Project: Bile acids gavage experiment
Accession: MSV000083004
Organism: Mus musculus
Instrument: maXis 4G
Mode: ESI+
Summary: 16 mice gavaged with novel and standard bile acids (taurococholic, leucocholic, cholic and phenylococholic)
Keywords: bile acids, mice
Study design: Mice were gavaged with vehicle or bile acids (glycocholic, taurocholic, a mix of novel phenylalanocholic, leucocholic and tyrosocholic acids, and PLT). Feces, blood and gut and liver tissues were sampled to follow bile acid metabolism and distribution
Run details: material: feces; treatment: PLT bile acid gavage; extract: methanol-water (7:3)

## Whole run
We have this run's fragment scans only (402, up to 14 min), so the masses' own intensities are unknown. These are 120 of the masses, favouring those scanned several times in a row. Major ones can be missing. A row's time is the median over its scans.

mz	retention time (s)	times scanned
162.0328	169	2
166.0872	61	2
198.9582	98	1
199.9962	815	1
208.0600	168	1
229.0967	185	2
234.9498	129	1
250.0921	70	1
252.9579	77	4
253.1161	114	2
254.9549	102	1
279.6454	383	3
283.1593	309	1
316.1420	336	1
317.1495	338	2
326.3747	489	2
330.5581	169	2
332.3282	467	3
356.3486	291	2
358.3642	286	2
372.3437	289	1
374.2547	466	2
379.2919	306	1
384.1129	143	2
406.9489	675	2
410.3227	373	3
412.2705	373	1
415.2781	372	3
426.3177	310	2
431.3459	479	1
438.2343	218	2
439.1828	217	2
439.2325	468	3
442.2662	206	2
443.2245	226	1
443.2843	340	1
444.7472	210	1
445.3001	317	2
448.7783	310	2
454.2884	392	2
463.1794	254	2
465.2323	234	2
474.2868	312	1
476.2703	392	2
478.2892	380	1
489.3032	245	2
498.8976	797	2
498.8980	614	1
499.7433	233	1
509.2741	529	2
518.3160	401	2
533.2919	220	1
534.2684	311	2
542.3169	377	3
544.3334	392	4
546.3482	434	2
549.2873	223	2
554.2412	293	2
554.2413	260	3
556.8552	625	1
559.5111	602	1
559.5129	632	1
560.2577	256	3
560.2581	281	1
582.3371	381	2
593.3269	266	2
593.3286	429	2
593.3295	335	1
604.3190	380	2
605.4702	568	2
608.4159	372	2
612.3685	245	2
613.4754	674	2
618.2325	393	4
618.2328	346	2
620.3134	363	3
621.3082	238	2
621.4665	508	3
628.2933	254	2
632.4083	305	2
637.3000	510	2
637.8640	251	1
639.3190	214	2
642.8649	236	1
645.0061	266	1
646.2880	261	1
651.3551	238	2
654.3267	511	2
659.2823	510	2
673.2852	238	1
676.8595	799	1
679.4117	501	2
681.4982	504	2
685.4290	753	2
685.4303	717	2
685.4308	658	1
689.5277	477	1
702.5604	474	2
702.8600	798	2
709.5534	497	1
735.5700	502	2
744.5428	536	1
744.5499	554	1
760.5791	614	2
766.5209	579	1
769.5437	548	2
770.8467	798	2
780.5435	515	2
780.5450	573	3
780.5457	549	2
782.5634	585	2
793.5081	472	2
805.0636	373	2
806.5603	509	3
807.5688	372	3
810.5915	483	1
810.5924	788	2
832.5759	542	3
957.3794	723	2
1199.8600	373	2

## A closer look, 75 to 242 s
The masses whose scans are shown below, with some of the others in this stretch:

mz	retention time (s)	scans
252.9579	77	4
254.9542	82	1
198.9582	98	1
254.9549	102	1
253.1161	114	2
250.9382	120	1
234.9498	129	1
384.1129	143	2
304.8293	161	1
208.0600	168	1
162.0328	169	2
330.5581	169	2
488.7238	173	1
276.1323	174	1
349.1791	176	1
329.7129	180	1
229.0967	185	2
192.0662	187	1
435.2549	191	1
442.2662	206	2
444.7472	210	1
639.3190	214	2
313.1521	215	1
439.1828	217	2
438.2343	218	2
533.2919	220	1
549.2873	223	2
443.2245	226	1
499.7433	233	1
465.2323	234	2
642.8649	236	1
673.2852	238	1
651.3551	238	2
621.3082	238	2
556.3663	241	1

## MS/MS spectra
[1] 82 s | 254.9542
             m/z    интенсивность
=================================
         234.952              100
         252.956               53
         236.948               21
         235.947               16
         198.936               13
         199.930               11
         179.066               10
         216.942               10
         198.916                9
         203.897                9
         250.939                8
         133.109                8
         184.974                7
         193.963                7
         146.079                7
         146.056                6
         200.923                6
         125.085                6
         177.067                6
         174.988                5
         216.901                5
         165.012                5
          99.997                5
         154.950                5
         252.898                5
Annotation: Reads as inorganic or metal-containing ion. Confidence 0.80.

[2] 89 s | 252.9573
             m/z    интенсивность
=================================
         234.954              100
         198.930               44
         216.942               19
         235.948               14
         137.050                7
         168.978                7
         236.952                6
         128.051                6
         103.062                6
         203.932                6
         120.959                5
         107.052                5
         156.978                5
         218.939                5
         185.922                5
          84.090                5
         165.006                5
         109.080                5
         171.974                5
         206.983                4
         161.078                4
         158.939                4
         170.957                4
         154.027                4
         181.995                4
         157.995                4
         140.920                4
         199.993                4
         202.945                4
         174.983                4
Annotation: Reads as inorganic or metal-containing ion. Confidence 0.80.

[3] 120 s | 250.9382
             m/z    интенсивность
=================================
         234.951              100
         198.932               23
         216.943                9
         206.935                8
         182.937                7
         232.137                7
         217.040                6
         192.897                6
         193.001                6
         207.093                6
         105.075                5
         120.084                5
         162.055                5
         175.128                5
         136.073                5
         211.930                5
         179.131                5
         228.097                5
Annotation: Reads as inorganic or metal-containing ion. Confidence 0.80.

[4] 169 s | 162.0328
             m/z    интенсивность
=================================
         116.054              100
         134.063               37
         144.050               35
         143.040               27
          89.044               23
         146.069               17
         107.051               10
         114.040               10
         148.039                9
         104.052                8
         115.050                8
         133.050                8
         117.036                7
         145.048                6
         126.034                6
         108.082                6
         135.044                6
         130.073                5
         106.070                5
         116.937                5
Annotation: Low-mass fragments fit 115.050 C4H7N2O2+. Formula: undetermined. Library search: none.

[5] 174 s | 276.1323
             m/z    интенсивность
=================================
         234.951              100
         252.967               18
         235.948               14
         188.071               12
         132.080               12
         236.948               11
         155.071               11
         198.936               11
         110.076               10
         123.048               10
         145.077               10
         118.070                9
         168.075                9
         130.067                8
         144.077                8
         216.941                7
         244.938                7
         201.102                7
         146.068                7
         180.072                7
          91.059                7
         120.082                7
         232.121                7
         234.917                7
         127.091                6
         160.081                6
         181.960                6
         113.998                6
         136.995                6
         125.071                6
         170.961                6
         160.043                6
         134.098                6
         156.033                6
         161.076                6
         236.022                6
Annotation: Composition C14H18N3O3+; not identified further. A better scan would help confirm this. Some main peaks are unassigned, so the spectrum may be mixed.

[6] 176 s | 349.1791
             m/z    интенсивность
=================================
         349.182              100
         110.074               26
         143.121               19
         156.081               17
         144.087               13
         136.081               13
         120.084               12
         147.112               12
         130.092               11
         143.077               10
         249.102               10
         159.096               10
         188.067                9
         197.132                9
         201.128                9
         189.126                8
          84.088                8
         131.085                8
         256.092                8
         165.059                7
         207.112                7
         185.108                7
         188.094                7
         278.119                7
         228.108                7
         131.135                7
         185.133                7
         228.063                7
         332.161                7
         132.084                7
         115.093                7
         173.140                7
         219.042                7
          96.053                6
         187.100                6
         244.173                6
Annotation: Low-mass fragments fit 156.081 C11H10N+, 147.112 C6H15N2O2+. Formula: undetermined. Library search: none.

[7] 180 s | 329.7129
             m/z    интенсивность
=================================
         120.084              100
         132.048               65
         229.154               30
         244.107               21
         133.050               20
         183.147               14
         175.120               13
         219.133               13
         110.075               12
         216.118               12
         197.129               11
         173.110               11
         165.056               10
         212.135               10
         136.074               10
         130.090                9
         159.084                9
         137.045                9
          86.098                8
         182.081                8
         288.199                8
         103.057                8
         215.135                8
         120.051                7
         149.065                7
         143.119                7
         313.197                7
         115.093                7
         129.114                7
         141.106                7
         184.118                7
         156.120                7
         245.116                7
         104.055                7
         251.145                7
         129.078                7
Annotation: Low-mass fragments fit 86.098 C5H12N+. Formula: undetermined. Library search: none.

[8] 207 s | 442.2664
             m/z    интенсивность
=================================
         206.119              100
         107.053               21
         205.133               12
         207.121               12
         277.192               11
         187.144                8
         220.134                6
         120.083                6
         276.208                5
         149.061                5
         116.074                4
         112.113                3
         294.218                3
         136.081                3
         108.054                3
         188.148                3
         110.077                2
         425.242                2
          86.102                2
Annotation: C25H36N3O4+; most likely C25H35N3O4 as [M+H]+. No structure assigned. Confidence 0.83.
Annotated peaks: 149.061 C9H9O2+ | 187.144 C9H19N2O2+ | 205.133 C12H17N2O+ | 206.119 C12H16NO2+ | 220.134 C13H18NO2+ | 276.208 C16H26N3O+ loss of C9H10O3 | 277.192 C16H25N2O2+ loss of C9H11NO2
Chance of each structure for C25H35N3O4 [M+H]+: O=C(CCc1ccc(O)cc1)NCCCCNCCCNC(=O)CCc1ccc(O)cc1 (in silico): 9% | NCCCCN(CCCNC(=O)CCc1ccc(O)cc1)C(=O)CCc1ccc(O)cc1 (in silico): 8% | not listed: 83%

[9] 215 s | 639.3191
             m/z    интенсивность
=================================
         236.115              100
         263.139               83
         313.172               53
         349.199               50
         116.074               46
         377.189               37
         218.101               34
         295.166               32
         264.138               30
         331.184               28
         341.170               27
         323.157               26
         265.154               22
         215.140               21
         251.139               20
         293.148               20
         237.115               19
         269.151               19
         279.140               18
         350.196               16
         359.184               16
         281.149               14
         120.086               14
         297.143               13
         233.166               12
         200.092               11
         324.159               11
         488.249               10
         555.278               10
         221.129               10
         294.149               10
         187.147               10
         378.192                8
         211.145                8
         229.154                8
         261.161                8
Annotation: C30H47N4O11+; most likely C30H46N4O11 as [M+H]+. No structure assigned. Confidence 0.89.
Annotated peaks: 187.147 C14H19+ | 200.092 C9H14NO4+ | 211.145 C11H19N2O2+ | 215.140 C10H19N2O3+ | 221.129 C12H17N2O2+ | 229.154 C11H21N2O3+ | 233.166 C14H21N2O+ | 236.115 C9H18NO6+ | 237.115 C14H13N4+ | 251.139 C13H19N2O3+ | 261.161 C15H21N2O2+ | 263.139 C14H19N2O3+ | 265.154 C14H21N2O3+ | 269.151 C13H21N2O4+ | 279.140 C19H19O2+ | 281.149 C14H21N2O4+ | 294.149 C19H20NO2+ | 295.166 C15H23N2O4+ | 323.157 C11H23N4O7+ | 331.184 C10H27N4O8+ | 350.196 C19H28NO5+ | 377.189 C11H29N4O10+ | 488.249 C23H38NO10+ loss of C7H9N3O | 555.278 C28H43O11+ loss of C2H4N4
Chance of each structure for C30H46N4O11 [M+H]+: CC(C)CC(NC(=O)C(NCC(=O)C(O)C(O)C(O)CO)C(C)O)C(=O)NC(Cc1ccccc1)C(=O)N1CCCC1C(=O)O (in silico): 9% | CCC(C)C(NC(=O)C(NCC(=O)C(O)C(O)C(O)CO)C(C)O)C(=O)NC(Cc1ccccc1)C(=O)N1CCCC1C(=O)O (in silico): 9% | not listed: 82%

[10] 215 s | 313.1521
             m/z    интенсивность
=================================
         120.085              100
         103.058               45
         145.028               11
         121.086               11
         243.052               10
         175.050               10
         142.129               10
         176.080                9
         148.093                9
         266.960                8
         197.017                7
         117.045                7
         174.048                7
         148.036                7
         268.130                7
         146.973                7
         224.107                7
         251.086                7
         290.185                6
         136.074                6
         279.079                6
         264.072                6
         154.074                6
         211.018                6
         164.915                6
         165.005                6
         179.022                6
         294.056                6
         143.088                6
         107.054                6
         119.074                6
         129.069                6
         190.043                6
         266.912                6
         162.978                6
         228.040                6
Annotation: C18H21N2O3+; most likely C18H20N2O3 as [M+H]+. No structure assigned. Some main peaks are unassigned, so the spectrum may be mixed.

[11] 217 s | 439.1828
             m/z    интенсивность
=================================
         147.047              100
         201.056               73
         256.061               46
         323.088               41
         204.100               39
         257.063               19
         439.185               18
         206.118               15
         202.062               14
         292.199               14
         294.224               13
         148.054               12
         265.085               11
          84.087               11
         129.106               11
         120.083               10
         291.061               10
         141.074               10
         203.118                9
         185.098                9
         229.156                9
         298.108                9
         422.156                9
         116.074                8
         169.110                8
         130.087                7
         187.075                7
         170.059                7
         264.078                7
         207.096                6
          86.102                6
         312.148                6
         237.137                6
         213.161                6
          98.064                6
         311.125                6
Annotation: Best ion formula, uncertain: C24H27N2O6+. A better scan would help confirm this.

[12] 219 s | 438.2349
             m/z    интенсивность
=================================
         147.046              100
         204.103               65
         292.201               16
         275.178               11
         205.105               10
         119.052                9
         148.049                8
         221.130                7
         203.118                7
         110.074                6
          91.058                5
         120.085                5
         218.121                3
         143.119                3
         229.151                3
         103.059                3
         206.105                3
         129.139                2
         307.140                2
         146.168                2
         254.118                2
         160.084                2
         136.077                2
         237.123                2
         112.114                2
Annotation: Composition C25H32N3O4+; not identified further.

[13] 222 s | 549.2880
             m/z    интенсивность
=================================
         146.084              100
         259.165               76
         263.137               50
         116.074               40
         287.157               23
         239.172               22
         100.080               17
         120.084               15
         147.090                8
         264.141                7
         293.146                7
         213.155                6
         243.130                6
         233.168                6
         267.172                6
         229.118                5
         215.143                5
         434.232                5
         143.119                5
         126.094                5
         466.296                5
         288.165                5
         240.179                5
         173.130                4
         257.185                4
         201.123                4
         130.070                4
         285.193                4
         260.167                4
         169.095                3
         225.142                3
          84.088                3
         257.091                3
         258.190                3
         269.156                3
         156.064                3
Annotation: Best ion formula, uncertain: C27H41N4O8+. Confidence 0.63.
Annotated peaks: 143.119 C7H15N2O+ | 146.084 C9H10N2+• | 215.143 C15H19O+ | 229.118 C10H17N2O4+ | 239.172 C8H23N4O4+ | 243.130 C6H19N4O6+ | 257.185 C13H25N2O3+ | 259.165 C12H23N2O4+ | 267.172 C14H23N2O3+ | 293.146 C10H21N4O6+

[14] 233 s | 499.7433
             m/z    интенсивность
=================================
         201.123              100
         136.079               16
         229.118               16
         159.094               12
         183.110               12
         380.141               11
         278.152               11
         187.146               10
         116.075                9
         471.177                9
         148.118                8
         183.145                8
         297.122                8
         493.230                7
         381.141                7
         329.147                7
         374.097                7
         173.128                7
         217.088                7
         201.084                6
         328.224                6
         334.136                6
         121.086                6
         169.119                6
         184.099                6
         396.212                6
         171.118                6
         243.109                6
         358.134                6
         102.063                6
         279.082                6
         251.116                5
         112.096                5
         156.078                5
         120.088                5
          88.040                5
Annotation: Low-mass fragments fit 171.118 C13H15+, 121.086 C5H13O3+, 88.040 C3H6NO2+. Formula: undetermined. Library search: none.

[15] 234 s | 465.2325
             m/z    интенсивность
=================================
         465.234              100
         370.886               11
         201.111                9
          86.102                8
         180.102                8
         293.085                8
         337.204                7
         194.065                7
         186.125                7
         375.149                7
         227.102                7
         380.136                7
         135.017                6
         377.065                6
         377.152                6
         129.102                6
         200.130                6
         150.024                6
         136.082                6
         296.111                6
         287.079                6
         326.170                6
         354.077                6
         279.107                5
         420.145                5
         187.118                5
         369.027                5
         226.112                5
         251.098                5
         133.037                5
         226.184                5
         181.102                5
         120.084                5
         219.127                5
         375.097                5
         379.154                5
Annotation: Best ion formula, uncertain: C22H33N4O7+. The call may need more than this one scan. Confidence 0.53.
Annotated peaks: 129.102 C6H13N2O+ | 180.102 C10H14NO2+ | 181.102 C14H13+ | 186.125 C8H16N3O2+ | 194.065 C6H12NO6+ | 200.130 C10H18NO3+ | 201.111 C10H17O4+ | 219.127 C13H17NO2+• | 226.112 C14H14N2O+• | 227.102 C10H15N2O4+ | 251.098 C7H15N4O6+ | 287.079 C15H13NO5+• | 326.170 C15H24N3O5+ loss of C7H9NO2 | 337.204 C20H25N4O+ | 379.154 C21H21N3O4+• | 380.136 C16H20N4O7+• | 465.234 C22H33N4O7+ (precursor)

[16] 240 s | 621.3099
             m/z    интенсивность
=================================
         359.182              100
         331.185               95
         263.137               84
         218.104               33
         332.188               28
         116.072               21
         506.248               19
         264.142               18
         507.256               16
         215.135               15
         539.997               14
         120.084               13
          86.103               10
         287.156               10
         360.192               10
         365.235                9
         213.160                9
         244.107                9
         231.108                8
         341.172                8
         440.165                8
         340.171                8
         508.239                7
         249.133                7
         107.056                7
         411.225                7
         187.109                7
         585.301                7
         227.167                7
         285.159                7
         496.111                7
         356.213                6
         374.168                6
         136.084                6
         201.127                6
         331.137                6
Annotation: C30H45N4O10+; most likely C30H44N4O10 as [M+H]+. No structure assigned. A better scan would help confirm this. Confidence 0.86.
Annotated peaks: 187.109 C8H15N2O3+ | 201.127 C14H17O+ | 213.160 C11H21N2O2+ | 218.104 C9H16NO5+ | 231.108 C8H15N4O4+ | 244.107 C13H14N3O2+ | 249.133 C11H21O6+ | 285.159 C17H21N2O2+ | 331.137 C10H23N2O10+ | 341.172 C16H25N2O6+ | 359.182 C16H27N2O7+ | 360.192 C19H26N3O4+ | 440.165 C19H26N3O9+ loss of C11H19NO | 506.248 C25H36N3O8+ loss of C5H9NO2 | 507.256 C27H39O9+ loss of C3H6N4O

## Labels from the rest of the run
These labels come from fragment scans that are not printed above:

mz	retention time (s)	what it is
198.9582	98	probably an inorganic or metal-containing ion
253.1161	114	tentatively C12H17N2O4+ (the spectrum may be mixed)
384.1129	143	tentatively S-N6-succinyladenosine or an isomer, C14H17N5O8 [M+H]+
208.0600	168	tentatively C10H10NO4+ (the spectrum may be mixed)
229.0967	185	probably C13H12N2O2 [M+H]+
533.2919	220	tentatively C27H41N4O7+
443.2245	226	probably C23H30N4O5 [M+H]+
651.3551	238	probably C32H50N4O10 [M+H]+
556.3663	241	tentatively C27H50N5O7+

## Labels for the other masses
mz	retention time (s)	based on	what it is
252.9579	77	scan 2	probably an inorganic or metal-containing ion
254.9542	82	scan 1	probably an inorganic or metal-containing ion
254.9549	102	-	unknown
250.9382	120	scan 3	probably an inorganic or metal-containing ion
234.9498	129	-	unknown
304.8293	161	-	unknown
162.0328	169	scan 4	unknown
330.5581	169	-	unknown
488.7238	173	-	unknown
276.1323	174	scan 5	probably C14H18N3O3+ (the spectrum may be mixed)
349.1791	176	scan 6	unknown
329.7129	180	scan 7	unknown
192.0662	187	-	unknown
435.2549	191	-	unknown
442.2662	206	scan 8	probably C25H35N3O4 [M+H]+
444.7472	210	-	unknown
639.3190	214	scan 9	probably C30H46N4O11 [M+H]+
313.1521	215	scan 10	probably C18H20N2O3 [M+H]+ (the spectrum may be mixed)
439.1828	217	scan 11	tentatively C24H27N2O6+
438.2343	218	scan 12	probably C25H32N3O4+
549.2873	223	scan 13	tentatively C27H41N4O8+
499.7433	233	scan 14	unknown
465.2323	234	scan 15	tentatively C22H33N4O7+
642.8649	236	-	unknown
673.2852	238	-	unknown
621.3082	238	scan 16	probably C30H44N4O10 [M+H]+